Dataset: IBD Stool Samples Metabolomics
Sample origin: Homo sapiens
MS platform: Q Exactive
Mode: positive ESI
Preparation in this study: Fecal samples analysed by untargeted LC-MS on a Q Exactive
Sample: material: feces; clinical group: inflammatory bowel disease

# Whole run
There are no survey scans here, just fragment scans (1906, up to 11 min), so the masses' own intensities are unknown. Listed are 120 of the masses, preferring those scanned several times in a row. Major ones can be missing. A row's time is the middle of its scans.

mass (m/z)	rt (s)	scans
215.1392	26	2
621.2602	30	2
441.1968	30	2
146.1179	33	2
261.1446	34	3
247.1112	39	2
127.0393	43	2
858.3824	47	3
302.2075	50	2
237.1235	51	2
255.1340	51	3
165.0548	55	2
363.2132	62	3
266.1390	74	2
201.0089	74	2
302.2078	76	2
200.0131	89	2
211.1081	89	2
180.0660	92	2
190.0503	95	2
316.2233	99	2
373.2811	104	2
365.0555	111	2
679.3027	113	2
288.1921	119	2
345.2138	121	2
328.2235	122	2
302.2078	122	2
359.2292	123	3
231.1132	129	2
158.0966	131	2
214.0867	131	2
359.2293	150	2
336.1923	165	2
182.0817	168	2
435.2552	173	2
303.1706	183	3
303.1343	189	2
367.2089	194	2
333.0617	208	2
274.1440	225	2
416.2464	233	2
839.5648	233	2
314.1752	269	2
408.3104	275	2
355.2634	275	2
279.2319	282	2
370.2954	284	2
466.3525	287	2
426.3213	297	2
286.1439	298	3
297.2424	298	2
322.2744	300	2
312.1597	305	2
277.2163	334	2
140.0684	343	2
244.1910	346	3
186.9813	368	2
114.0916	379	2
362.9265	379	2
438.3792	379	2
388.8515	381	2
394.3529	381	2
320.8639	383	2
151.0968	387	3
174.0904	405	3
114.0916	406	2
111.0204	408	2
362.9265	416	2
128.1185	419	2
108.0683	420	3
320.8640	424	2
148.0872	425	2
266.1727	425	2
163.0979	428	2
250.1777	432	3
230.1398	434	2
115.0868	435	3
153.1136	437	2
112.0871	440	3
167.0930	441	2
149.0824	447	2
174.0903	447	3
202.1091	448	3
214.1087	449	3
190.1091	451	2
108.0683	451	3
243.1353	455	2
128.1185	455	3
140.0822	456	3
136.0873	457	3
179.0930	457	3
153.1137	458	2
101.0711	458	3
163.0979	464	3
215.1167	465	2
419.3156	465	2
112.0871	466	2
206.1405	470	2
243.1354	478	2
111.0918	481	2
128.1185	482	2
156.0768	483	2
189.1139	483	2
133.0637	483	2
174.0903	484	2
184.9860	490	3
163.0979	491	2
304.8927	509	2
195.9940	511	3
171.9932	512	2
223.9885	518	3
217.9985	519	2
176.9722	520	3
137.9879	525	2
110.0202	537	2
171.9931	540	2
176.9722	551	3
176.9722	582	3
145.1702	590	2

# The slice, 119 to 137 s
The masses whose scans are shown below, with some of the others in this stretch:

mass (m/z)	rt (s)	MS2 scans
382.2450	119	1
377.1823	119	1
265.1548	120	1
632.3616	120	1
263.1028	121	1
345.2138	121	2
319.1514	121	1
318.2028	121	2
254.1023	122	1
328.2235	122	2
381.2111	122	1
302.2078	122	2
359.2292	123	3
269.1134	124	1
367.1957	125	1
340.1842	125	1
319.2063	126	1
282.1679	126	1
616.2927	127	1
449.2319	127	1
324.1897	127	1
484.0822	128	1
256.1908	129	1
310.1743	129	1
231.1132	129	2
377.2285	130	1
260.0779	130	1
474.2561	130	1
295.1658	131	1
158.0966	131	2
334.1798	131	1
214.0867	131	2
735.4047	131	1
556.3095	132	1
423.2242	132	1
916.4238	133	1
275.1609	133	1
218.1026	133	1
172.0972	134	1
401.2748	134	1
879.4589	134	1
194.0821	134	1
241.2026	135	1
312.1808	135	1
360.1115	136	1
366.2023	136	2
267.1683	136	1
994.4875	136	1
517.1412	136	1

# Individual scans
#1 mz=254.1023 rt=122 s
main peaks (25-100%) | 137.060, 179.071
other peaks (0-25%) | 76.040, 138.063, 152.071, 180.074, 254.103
C12H16NO5+; most likely C12H15NO5 as [M+H]+. No structure assigned. (p = 0.97).
Chance of each structure for C12H15NO5 [M+H]+:
- 2-[3-(4-hydroxy-3-methoxyphenyl)propanoylamino]acetic acid, COc1cc(CCC(=O)NCC(=O)O)ccc1O (in silico): 15%
- not listed: 85%
Assigned peaks:
- 254.103 C12H16NO5+ precursor
- 179.071 C10H11O3+
- 137.060 C8H9O2+
- 76.040 C2H6NO2+

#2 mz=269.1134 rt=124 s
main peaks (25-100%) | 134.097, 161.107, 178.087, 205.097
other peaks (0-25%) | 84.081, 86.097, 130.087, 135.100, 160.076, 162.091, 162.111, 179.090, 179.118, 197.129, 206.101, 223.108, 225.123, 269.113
Composition C12H17N2O5+; not identified further. (p = 1.00).
Assigned peaks:
- 269.113 C12H17N2O5+ precursor
- 225.123 C11H17N2O3+
- 223.108 C11H15N2O3+
- 205.097 C11H13N2O2+
- 197.129 C10H17N2O2+
- 179.118 C10H15N2O+
- 178.087 C10H12NO2+
- 161.107 C10H13N2+
- 134.097 C9H12N+
- 130.087 C6H12NO2+
- 84.081 C5H10N+

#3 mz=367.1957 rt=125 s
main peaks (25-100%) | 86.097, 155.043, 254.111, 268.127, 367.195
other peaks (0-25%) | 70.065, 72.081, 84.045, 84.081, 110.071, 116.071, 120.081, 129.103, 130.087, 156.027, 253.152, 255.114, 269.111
C15H28N4NaO5+; most likely C15H28N4O5 as [M+Na]+. No structure assigned. (p = 0.94).
Assigned peaks:
- 367.195 C15H28N4NaO5+ precursor
- 269.111 C10H18N2NaO5+
- 268.127 C10H19N3NaO4+
- 254.111 C9H17N3NaO4+
- 253.152 C11H22N2NaO3+
- 156.027 C4H7NNaO4+
- 155.043 C4H8N2NaO3+
- 130.087 C6H12NO2+
- 129.103 C6H13N2O+
- 120.081 C8H10N+
- 116.071 C5H10NO2+
- 110.071 C5H8N3+
- 86.097 C5H12N+
- 84.081 C5H10N+
- 84.045 C4H6NO+
- 72.081 C4H10N+
- 70.065 C4H8N+

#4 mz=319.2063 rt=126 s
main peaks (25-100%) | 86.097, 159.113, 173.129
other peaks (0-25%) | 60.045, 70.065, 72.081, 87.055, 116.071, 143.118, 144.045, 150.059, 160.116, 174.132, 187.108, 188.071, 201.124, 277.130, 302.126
Low-mass fragments fit 173.129 C8H17N2O2+, 159.113 C7H15N2O2+, 143.118 C7H15N2O+, 116.071 C5H10NO2+, 87.055 C3H7N2O+, 86.097 C5H12N+, 72.081 C4H10N+, 70.065 C4H8N+, 60.045 C2H6NO+. Possible markers: 86.097 (leucine or isoleucine immonium).

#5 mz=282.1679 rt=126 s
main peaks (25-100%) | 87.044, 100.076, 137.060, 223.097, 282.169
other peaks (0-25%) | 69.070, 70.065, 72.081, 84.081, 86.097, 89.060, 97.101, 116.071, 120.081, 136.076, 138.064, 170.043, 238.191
Low-mass fragments fit 100.076 C5H10NO+, 89.060 C4H9O2+, 87.044 C4H7O2+, 86.097 C5H12N+, 84.081 C5H10N+, 70.065 C4H8N+, 69.070 C5H9+. Possible markers: 84.081 (lysine or pipecolate immonium).

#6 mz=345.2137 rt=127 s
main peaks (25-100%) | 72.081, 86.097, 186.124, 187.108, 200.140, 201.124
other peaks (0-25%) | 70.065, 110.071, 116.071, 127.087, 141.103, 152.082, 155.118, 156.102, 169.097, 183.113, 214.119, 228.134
Elutes with scan 3, and together they fit one molecule, C15H28N4O5, as [M+Na]+ there and [M+H]+ here. The ion is then C15H29N4O5+.
Assigned peaks:
- 228.134 C10H18N3O3+
- 214.119 C9H16N3O3+
- 201.124 C9H17N2O3+
- 200.140 C9H18N3O2+
- 187.108 C8H15N2O3+
- 186.124 C8H16N3O2+
- 183.113 C9H15N2O2+
- 169.097 C8H13N2O2+
- 156.102 C8H14NO2+
- 155.118 C8H15N2O+
- 152.082 C7H10N3O+
- 141.103 C7H13N2O+
- 127.087 C6H11N2O+
- 116.071 C5H10NO2+
- 110.071 C5H8N3+
- 86.097 C5H12N+
- 72.081 C4H10N+
- 70.065 C4H8N+

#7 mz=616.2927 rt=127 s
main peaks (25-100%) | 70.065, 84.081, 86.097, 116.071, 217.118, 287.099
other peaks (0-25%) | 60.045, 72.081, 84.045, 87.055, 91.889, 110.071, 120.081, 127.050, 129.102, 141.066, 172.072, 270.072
C25H42N7O11+; most likely C25H41N7O11 as [M+H]+. No structure assigned. (p = 0.91). Class: Peptidomimetics.
Assigned peaks:
- 287.099 C10H15N4O6+
- 270.072 C10H12N3O6+
- 217.118 C9H17N2O4+
- 172.072 C6H10N3O3+
- 141.066 C6H9N2O2+
- 129.102 C6H13N2O+
- 127.050 C5H7N2O2+
- 120.081 C8H10N+
- 116.071 C5H10NO2+
- 110.071 C5H8N3+
- 87.055 C3H7N2O+
- 86.097 C5H12N+
- 84.081 C5H10N+
- 84.045 C4H6NO+
- 72.081 C4H10N+
- 70.065 C4H8N+
- 60.045 C2H6NO+

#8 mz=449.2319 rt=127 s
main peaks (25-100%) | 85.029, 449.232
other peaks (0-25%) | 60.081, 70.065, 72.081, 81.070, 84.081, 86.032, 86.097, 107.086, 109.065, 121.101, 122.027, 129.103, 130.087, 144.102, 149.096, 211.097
Candidate ion formulas, none certain: C20H37N2O7S+ 0.66. Under C20H37N2O7S+: assigned ions: 211.097 C11H15O4+, 149.096 C10H13O+, 144.102 C7H14NO2+, 130.087 C6H12NO2+, 129.103 C6H13N2O+, 122.027 C3H8NO2S+, 109.065 C7H9O+, 107.086 C8H11+, 86.097 C5H12N+, 85.029 C4H5O2+, 84.081 C5H10N+, 81.070 C6H9+, 72.081 C4H10N+, 70.065 C4H8N+, 60.081 C3H10N+.

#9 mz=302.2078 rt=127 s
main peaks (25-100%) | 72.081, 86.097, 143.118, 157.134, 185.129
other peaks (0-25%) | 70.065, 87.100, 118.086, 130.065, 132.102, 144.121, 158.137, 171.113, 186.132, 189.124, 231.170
C14H28N3O4+; most likely C14H27N3O4 as [M+H]+. No structure assigned. (p = 1.00).
Assigned peaks:
- 231.170 C11H23N2O3+
- 189.124 C8H17N2O3+
- 185.129 C9H17N2O2+
- 171.113 C8H15N2O2+
- 157.134 C8H17N2O+
- 143.118 C7H15N2O+
- 132.102 C6H14NO2+
- 118.086 C5H12NO2+
- 86.097 C5H12N+
- 72.081 C4H10N+

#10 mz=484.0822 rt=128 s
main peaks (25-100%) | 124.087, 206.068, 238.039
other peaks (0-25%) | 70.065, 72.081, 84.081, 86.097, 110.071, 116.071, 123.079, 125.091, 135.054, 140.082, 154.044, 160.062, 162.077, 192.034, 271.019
Low-mass fragments fit 162.077 C7H8N5+, 124.087 C6H10N3+, 116.071 C5H10NO2+, 84.081 C5H10N+, 72.081 C4H10N+, 70.065 C4H8N+.

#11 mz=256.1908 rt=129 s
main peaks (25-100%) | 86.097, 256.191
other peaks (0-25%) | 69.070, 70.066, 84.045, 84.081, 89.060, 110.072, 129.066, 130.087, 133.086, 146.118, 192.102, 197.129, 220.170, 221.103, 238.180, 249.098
C14H26NO3+; most likely C14H25NO3 as [M+H]+. No structure assigned. (p = 0.81).
Assigned peaks:
- 256.191 C14H26NO3+ precursor
- 238.180 C14H24NO2+
- 220.170 C14H22NO+
- 146.118 C7H16NO2+
- 130.087 C6H12NO2+
- 86.097 C5H12N+
- 84.081 C5H10N+
- 84.045 C4H6NO+
- 70.066 C4H8N+
- 69.070 C5H9+

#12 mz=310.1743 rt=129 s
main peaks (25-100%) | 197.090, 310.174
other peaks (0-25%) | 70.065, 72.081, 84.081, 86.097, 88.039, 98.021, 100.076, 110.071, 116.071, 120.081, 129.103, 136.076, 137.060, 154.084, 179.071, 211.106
C13H25N3NaO4+; most likely C13H25N3O4 as [M+Na]+. No structure assigned. (p = 0.87).
Chance of each structure for C13H25N3O4 [M+Na]+:
- Ile-Gly-Val, CCC(C)C(N)C(=O)NCC(=O)NC(C(=O)O)C(C)C: 12%
- not listed: 88%
Assigned peaks:
- 310.174 C13H25N3NaO4+ precursor
- 211.106 C8H16N2NaO3+
- 197.090 C7H14N2NaO3+
- 179.071 C10H11O3+
- 154.084 C6H13NNaO2+
- 137.060 C8H9O2+
- 136.076 C8H10NO+
- 129.103 C6H13N2O+
- 120.081 C8H10N+
- 116.071 C5H10NO2+
- 110.071 C5H8N3+
- 100.076 C5H10NO+
- 98.021 C2H5NNaO2+
- 88.039 C3H6NO2+
- 86.097 C5H12N+
- 84.081 C5H10N+
- 72.081 C4H10N+
- 70.065 C4H8N+

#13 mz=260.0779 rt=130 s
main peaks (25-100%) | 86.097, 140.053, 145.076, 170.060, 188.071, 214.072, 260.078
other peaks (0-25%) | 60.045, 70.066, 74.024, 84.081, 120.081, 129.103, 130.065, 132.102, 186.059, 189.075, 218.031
Mass differences fit C3H6 to 218.031, CH2O2 to 214.072. Candidate ion formulas, none certain: C11H10N5O3+ 0.60. The first would be C11H9N5O3 as [M+H]+. Under C11H10N5O3+: peaks explained: 214.072 C10H8N5O+, 145.076 C9H9N2+, 130.065 C9H8N+, 120.081 C8H10N+, 74.024 C2H4NO2+.

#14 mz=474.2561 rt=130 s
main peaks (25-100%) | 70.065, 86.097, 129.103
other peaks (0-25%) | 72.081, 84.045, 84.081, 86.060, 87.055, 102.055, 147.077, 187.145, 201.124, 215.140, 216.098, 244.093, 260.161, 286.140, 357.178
Best ion formula, uncertain: C20H36N5O8+. (p = 0.50).
Assigned peaks:
- 357.178 C15H25N4O6+
- 286.140 C12H20N3O5+
- 260.161 C11H22N3O4+
- 244.093 C9H14N3O5+
- 216.098 C8H14N3O4+
- 215.140 C10H19N2O3+
- 201.124 C9H17N2O3+
- 187.145 C9H19N2O2+
- 147.077 C5H11N2O3+
- 129.103 C6H13N2O+
- 102.055 C4H8NO2+
- 87.055 C3H7N2O+
- 86.097 C5H12N+
- 86.060 C4H8NO+
- 84.081 C5H10N+
- 84.045 C4H6NO+
- 72.081 C4H10N+
- 70.065 C4H8N+

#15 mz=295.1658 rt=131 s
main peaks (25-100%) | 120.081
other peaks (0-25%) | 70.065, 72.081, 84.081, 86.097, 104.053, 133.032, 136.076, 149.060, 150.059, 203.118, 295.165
Composition C15H23N2O4+; not identified further. (p = 0.98). Class: Carboxylic acids and derivatives.
Assigned peaks:
- 295.165 C15H23N2O4+ precursor
- 136.076 C8H10NO+
- 120.081 C8H10N+
- 86.097 C5H12N+
- 84.081 C5H10N+
- 72.081 C4H10N+
- 70.065 C4H8N+

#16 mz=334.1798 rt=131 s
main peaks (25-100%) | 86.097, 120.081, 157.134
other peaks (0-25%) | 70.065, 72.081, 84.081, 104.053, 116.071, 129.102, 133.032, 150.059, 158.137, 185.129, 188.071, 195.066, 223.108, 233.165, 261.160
C14H28N3O4S+; most likely C14H27N3O4S as [M+H]+. No structure assigned. (p = 0.96).
Assigned peaks:
- 233.165 C14H21N2O+
- 223.108 C11H15N2O3+
- 185.129 C9H17N2O2+
- 157.134 C8H17N2O+
- 150.059 C5H12NO2S+
- 129.102 C6H13N2O+
- 120.081 C8H10N+
- 104.053 C4H10NS+
- 86.097 C5H12N+
- 84.081 C5H10N+
- 72.081 C4H10N+
- 70.065 C4H8N+

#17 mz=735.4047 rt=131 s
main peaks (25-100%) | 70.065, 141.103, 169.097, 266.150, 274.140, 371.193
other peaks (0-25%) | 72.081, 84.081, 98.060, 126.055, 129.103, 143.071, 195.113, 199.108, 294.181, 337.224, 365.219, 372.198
C34H55N8O10+; most likely C34H54N8O10 as [M+H]+. No structure assigned. (p = 0.76).
Chance of each structure for C34H54N8O10 [M+H]+:
- CC(N)C(=O)N1CCCC1C(=O)N1CCCC1C(=O)NC(C(=O)N1CCCC1C(=O)N1CCCC1C(=O)NC(C(=O)NCC(=O)O)C(C)O)C(C)C (in silico): 12%
- not listed: 88%
Assigned peaks:
- 337.224 C17H29N4O3+
- 294.181 C15H24N3O3+
- 274.140 C11H20N3O5+
- 266.150 C13H20N3O3+
- 199.108 C9H15N2O3+
- 195.113 C10H15N2O2+
- 169.097 C8H13N2O2+
- 143.071 C7H11O3+
- 141.103 C7H13N2O+
- 129.103 C6H13N2O+
- 126.055 C6H8NO2+
- 98.060 C5H8NO+
- 84.081 C5H10N+
- 72.081 C4H10N+
- 70.065 C4H8N+

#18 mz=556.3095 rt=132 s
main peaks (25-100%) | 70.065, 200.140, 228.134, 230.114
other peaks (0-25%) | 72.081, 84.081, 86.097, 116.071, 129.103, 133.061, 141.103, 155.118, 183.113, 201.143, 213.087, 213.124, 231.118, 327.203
C24H42N7O8+; most likely C24H41N7O8 as [M+H]+. No structure assigned. (p = 0.96).
Chance of each structure for C24H41N7O8 [M+H]+:
- CCC(C)C(NC(=O)C(N)CC(N)=O)C(=O)NC(C(=O)N1CCCC1C(=O)NC(CC(N)=O)C(=O)O)C(C)C (in silico): 12%
- CC(C)CC(NC(=O)C(N)CC(N)=O)C(=O)NC(C(=O)N1CCCC1C(=O)NC(CC(N)=O)C(=O)O)C(C)C (in silico): 3%
- not listed: 85%
Assigned peaks:
- 230.114 C9H16N3O4+
- 228.134 C10H18N3O3+
- 213.124 C10H17N2O3+
- 213.087 C9H13N2O4+
- 200.140 C9H18N3O2+
- 183.113 C9H15N2O2+
- 155.118 C8H15N2O+
- 141.103 C7H13N2O+
- 133.061 C4H9N2O3+
- 129.103 C6H13N2O+
- 116.071 C5H10NO2+
- 86.097 C5H12N+
- 84.081 C5H10N+
- 72.081 C4H10N+
- 70.065 C4H8N+

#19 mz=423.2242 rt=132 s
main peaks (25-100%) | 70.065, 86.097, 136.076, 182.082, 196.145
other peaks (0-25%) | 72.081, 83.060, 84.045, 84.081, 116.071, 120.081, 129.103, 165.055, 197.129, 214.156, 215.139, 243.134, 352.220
Tentatively Gln-Leu-Tyr, CC(C)CC(NC(=O)C(N)CCC(N)=O)C(=O)NC(Cc1ccc(O)cc1)C(=O)O or a related isomer (C20H30N4O6, [M+H]+). (p = 0.52).
Assigned peaks:
- 243.134 C11H19N2O4+
- 215.139 C10H19N2O3+
- 214.156 C10H20N3O2+
- 197.129 C10H17N2O2+
- 196.145 C10H18N3O+
- 182.082 C9H12NO3+
- 165.055 C9H9O3+
- 136.076 C8H10NO+
- 129.103 C6H13N2O+
- 120.081 C8H10N+
- 116.071 C5H10NO2+
- 86.097 C5H12N+
- 84.081 C5H10N+
- 84.045 C4H6NO+
- 83.060 C4H7N2+
- 72.081 C4H10N+
- 70.065 C4H8N+

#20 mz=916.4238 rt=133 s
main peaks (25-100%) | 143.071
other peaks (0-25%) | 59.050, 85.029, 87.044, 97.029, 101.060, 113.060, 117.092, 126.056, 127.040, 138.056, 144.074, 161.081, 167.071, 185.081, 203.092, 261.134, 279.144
Low-mass fragments fit 161.081 C7H13O4+, 143.071 C7H11O3+, 113.060 C6H9O2+, 101.060 C5H9O2+, 97.029 C5H5O2+, 87.044 C4H7O2+, 85.029 C4H5O2+, 59.050 C3H7O+.

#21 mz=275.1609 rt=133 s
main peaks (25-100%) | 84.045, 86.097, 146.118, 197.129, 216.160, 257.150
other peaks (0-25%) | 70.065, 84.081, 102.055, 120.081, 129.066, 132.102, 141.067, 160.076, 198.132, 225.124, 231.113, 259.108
C12H23N2O5+; most likely C12H22N2O5 as [M+H]+. No structure assigned. (p = 0.99).
Chance of each structure for C12H22N2O5 [M+H]+:
- COC(=O)C(CC(C)C)NC(=O)C(N)CCC(=O)O (in silico): 18%
- not listed: 82%
Assigned peaks:
- 257.150 C12H21N2O4+
- 225.124 C11H17N2O3+
- 216.160 C11H22NO3+
- 197.129 C10H17N2O2+
- 160.076 C10H10NO+
- 146.118 C7H16NO2+
- 141.067 C6H9N2O2+
- 132.102 C6H14NO2+
- 129.066 C5H9N2O2+
- 120.081 C8H10N+
- 102.055 C4H8NO2+
- 86.097 C5H12N+
- 84.081 C5H10N+
- 84.045 C4H6NO+
- 70.065 C4H8N+

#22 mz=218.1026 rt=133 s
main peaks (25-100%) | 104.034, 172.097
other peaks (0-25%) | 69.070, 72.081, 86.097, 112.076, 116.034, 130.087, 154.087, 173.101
C9H16NO5+; most likely C9H15NO5 as [M+H]+. No structure assigned. (p = 0.99).
Chance of each structure for C9H15NO5 [M+H]+:
- 2-[(2-carboxyacetyl)amino]-3-methylpentanoic acid, CCC(C)C(NC(=O)CC(=O)O)C(=O)O (in silico): 19%
- not listed: 81%
Assigned peaks:
- 172.097 C8H14NO3+
- 154.087 C8H12NO2+
- 130.087 C6H12NO2+
- 116.034 C4H6NO3+
- 112.076 C6H10NO+
- 104.034 C3H6NO3+
- 86.097 C5H12N+
- 69.070 C5H9+

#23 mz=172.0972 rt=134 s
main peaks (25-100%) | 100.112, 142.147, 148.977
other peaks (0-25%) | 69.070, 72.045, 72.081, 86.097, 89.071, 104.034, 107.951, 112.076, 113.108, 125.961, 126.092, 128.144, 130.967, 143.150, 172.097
Composition C8H14NO3+; not identified further. Possibly formed in the source. (p = 0.99).
Assigned peaks:
- 172.097 C8H14NO3+ precursor
- 126.092 C7H12NO+
- 112.076 C6H10NO+
- 104.034 C3H6NO3+
- 100.112 C6H14N+
- 86.097 C5H12N+
- 72.081 C4H10N+
- 72.045 C3H6NO+
- 69.070 C5H9+

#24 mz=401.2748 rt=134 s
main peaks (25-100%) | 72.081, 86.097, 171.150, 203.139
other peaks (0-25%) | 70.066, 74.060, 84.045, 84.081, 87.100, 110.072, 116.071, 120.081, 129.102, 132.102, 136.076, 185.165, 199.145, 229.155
C19H37N4O5+; most likely C19H36N4O5 as [M+H]+. No structure assigned. (p = 0.97).
Chance of each structure for C19H36N4O5 [M+H]+:
- CCC(C)C(NC(=O)C(NC(=O)C(N)C(C)C)C(C)C)C(=O)NC(C)C(=O)O: 13%
- CCC(C)C(NC(=O)C(C)NC(=O)C(NC(=O)C(N)C(C)C)C(C)C)C(=O)O (in silico): 6%
- CC(C)CC(NC(=O)C(C)NC(=O)C(NC(=O)C(N)C(C)C)C(C)C)C(=O)O (in silico): 5%
- not listed: 76%
Assigned peaks:
- 229.155 C11H21N2O3+
- 203.139 C9H19N2O3+
- 199.145 C10H19N2O2+
- 185.165 C10H21N2O+
- 171.150 C9H19N2O+
- 136.076 C8H10NO+
- 132.102 C6H14NO2+
- 129.102 C6H13N2O+
- 120.081 C8H10N+
- 116.071 C5H10NO2+
- 86.097 C5H12N+
- 84.081 C5H10N+
- 84.045 C4H6NO+
- 72.081 C4H10N+
- 70.066 C4H8N+

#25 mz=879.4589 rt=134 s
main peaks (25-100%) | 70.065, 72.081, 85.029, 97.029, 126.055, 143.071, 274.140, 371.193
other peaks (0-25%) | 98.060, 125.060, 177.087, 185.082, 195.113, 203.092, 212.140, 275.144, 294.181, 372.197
Low-mass fragments fit 143.071 C7H11O3+, 126.055 C6H8NO2+, 125.060 C7H9O2+, 98.060 C5H8NO+, 97.029 C5H5O2+, 85.029 C4H5O2+, 72.081 C4H10N+, 70.065 C4H8N+. Possible markers: 70.065 (proline immonium).

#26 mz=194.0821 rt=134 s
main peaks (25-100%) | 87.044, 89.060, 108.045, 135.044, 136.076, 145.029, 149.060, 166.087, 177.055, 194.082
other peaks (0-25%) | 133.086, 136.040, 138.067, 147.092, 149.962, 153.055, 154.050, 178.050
Composition C10H12NO3+; not identified further. (p = 0.91).
Assigned peaks:
- 194.082 C10H12NO3+ precursor
- 178.050 C9H8NO3+
- 177.055 C10H9O3+
- 166.087 C9H12NO2+
- 154.050 C7H8NO3+
- 153.055 C8H9O3+
- 149.060 C9H9O2+
- 145.029 C9H5O2+
- 136.076 C8H10NO+
- 136.040 C7H6NO2+
- 135.044 C8H7O2+
- 108.045 C6H6NO+
- 89.060 C4H9O2+
- 87.044 C4H7O2+

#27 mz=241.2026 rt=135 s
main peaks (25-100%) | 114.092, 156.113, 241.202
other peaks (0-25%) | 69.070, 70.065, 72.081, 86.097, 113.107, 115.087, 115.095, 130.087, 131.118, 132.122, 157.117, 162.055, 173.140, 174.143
C12H25N4O+; most likely C12H24N4O as [M+H]+. No structure assigned. (p = 0.98).
Chance of each structure for C12H24N4O [M+H]+:
- CC(=O)NCCCCNC(N)=NCC=C(C)C: 29%
- CC(=O)NCCCCN(CC=C(C)C)C(=N)N: 24%
- not listed: 47%
Assigned peaks:
- 241.202 C12H25N4O+ precursor
- 173.140 C7H17N4O+
- 156.113 C7H14N3O+
- 131.118 C6H15N2O+
- 115.087 C5H11N2O+
- 114.092 C6H12NO+
- 113.107 C6H13N2+
- 86.097 C5H12N+
- 72.081 C4H10N+
- 69.070 C5H9+

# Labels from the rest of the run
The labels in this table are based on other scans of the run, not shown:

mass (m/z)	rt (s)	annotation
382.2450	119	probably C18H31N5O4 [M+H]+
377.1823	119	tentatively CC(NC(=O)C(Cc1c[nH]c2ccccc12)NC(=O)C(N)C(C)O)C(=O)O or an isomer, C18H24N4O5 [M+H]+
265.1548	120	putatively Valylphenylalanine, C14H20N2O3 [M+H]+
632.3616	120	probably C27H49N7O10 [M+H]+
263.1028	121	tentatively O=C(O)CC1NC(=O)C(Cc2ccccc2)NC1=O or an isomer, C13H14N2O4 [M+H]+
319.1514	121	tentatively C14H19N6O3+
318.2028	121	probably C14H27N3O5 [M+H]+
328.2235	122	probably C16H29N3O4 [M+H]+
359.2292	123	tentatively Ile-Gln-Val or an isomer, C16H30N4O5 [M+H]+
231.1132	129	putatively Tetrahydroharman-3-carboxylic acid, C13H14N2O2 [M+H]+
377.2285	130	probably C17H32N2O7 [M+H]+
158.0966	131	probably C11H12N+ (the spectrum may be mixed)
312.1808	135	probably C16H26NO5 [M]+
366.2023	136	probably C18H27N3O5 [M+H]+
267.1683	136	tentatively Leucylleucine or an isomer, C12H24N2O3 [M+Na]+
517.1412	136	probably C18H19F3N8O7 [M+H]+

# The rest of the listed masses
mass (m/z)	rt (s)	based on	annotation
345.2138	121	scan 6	probably C15H28N4O5 [M+H]+
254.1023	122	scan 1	probably C12H15NO5 [M+H]+
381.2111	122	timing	probably [M+Na]+ of the molecule that gives 359.2292 (tentatively Ile-Gln-Val or an isomer)
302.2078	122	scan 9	probably C14H27N3O4 [M+H]+
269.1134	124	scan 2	C12H17N2O5+
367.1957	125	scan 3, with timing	probably [M+Na]+ of the molecule that gives 345.2138 (C15H28N4O5)
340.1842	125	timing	probably [M+Na]+ of the molecule that gives 318.2028 (C14H27N3O5)
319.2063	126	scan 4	unassigned
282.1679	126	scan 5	unassigned
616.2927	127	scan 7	probably C25H41N7O11 [M+H]+
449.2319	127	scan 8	unassigned
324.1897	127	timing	probably [M+Na]+ of the molecule that gives 302.2078 (C14H27N3O4)
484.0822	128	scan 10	unassigned
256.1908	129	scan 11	probably C14H25NO3 [M+H]+
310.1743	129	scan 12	probably C13H25N3O4 [M+Na]+
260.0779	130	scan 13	unassigned
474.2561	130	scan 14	tentatively C20H36N5O8+
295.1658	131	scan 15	C15H23N2O4+
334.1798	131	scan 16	probably C14H27N3O4S [M+H]+
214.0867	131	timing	probably [M+H-NH3]+ of the molecule that gives 231.1132 (putatively Tetrahydroharman-3-carboxylic acid)
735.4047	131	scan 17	probably C34H54N8O10 [M+H]+
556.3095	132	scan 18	probably C24H41N7O8 [M+H]+
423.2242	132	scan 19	tentatively Gln-Leu-Tyr or an isomer, C20H30N4O6 [M+H]+
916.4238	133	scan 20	unassigned
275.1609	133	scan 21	probably C12H22N2O5 [M+H]+
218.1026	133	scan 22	probably C9H15NO5 [M+H]+
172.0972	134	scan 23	C8H14NO3+
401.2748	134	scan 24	probably C19H36N4O5 [M+H]+
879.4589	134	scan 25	unassigned
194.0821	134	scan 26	C10H12NO3+
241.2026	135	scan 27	probably C12H24N4O [M+H]+
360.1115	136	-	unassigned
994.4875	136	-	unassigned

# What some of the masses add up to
- At 121 s, 2 masses probably come from one molecule, C15H28N4O5: 345.2138 [M+H]+ and 367.1957 [M+Na]+.
- At 121 s, 2 masses probably come from one molecule, C14H27N3O5: 318.2028 [M+H]+ and 340.1842 [M+Na]+.
- At 122 s, 2 masses probably come from one molecule, C14H27N3O4: 302.2078 [M+H]+ and 324.1897 [M+Na]+.
- At 123 s, 2 masses probably come from one molecule, tentatively Ile-Gln-Val or an isomer (C16H30N4O5): 359.2292 [M+H]+ and 381.2111 [M+Na]+.
- At 129 s, 2 masses probably come from one molecule, putatively Tetrahydroharman-3-carboxylic acid (C13H14N2O2): 231.1132 [M+H]+ and 214.0867 [M+H-NH3]+.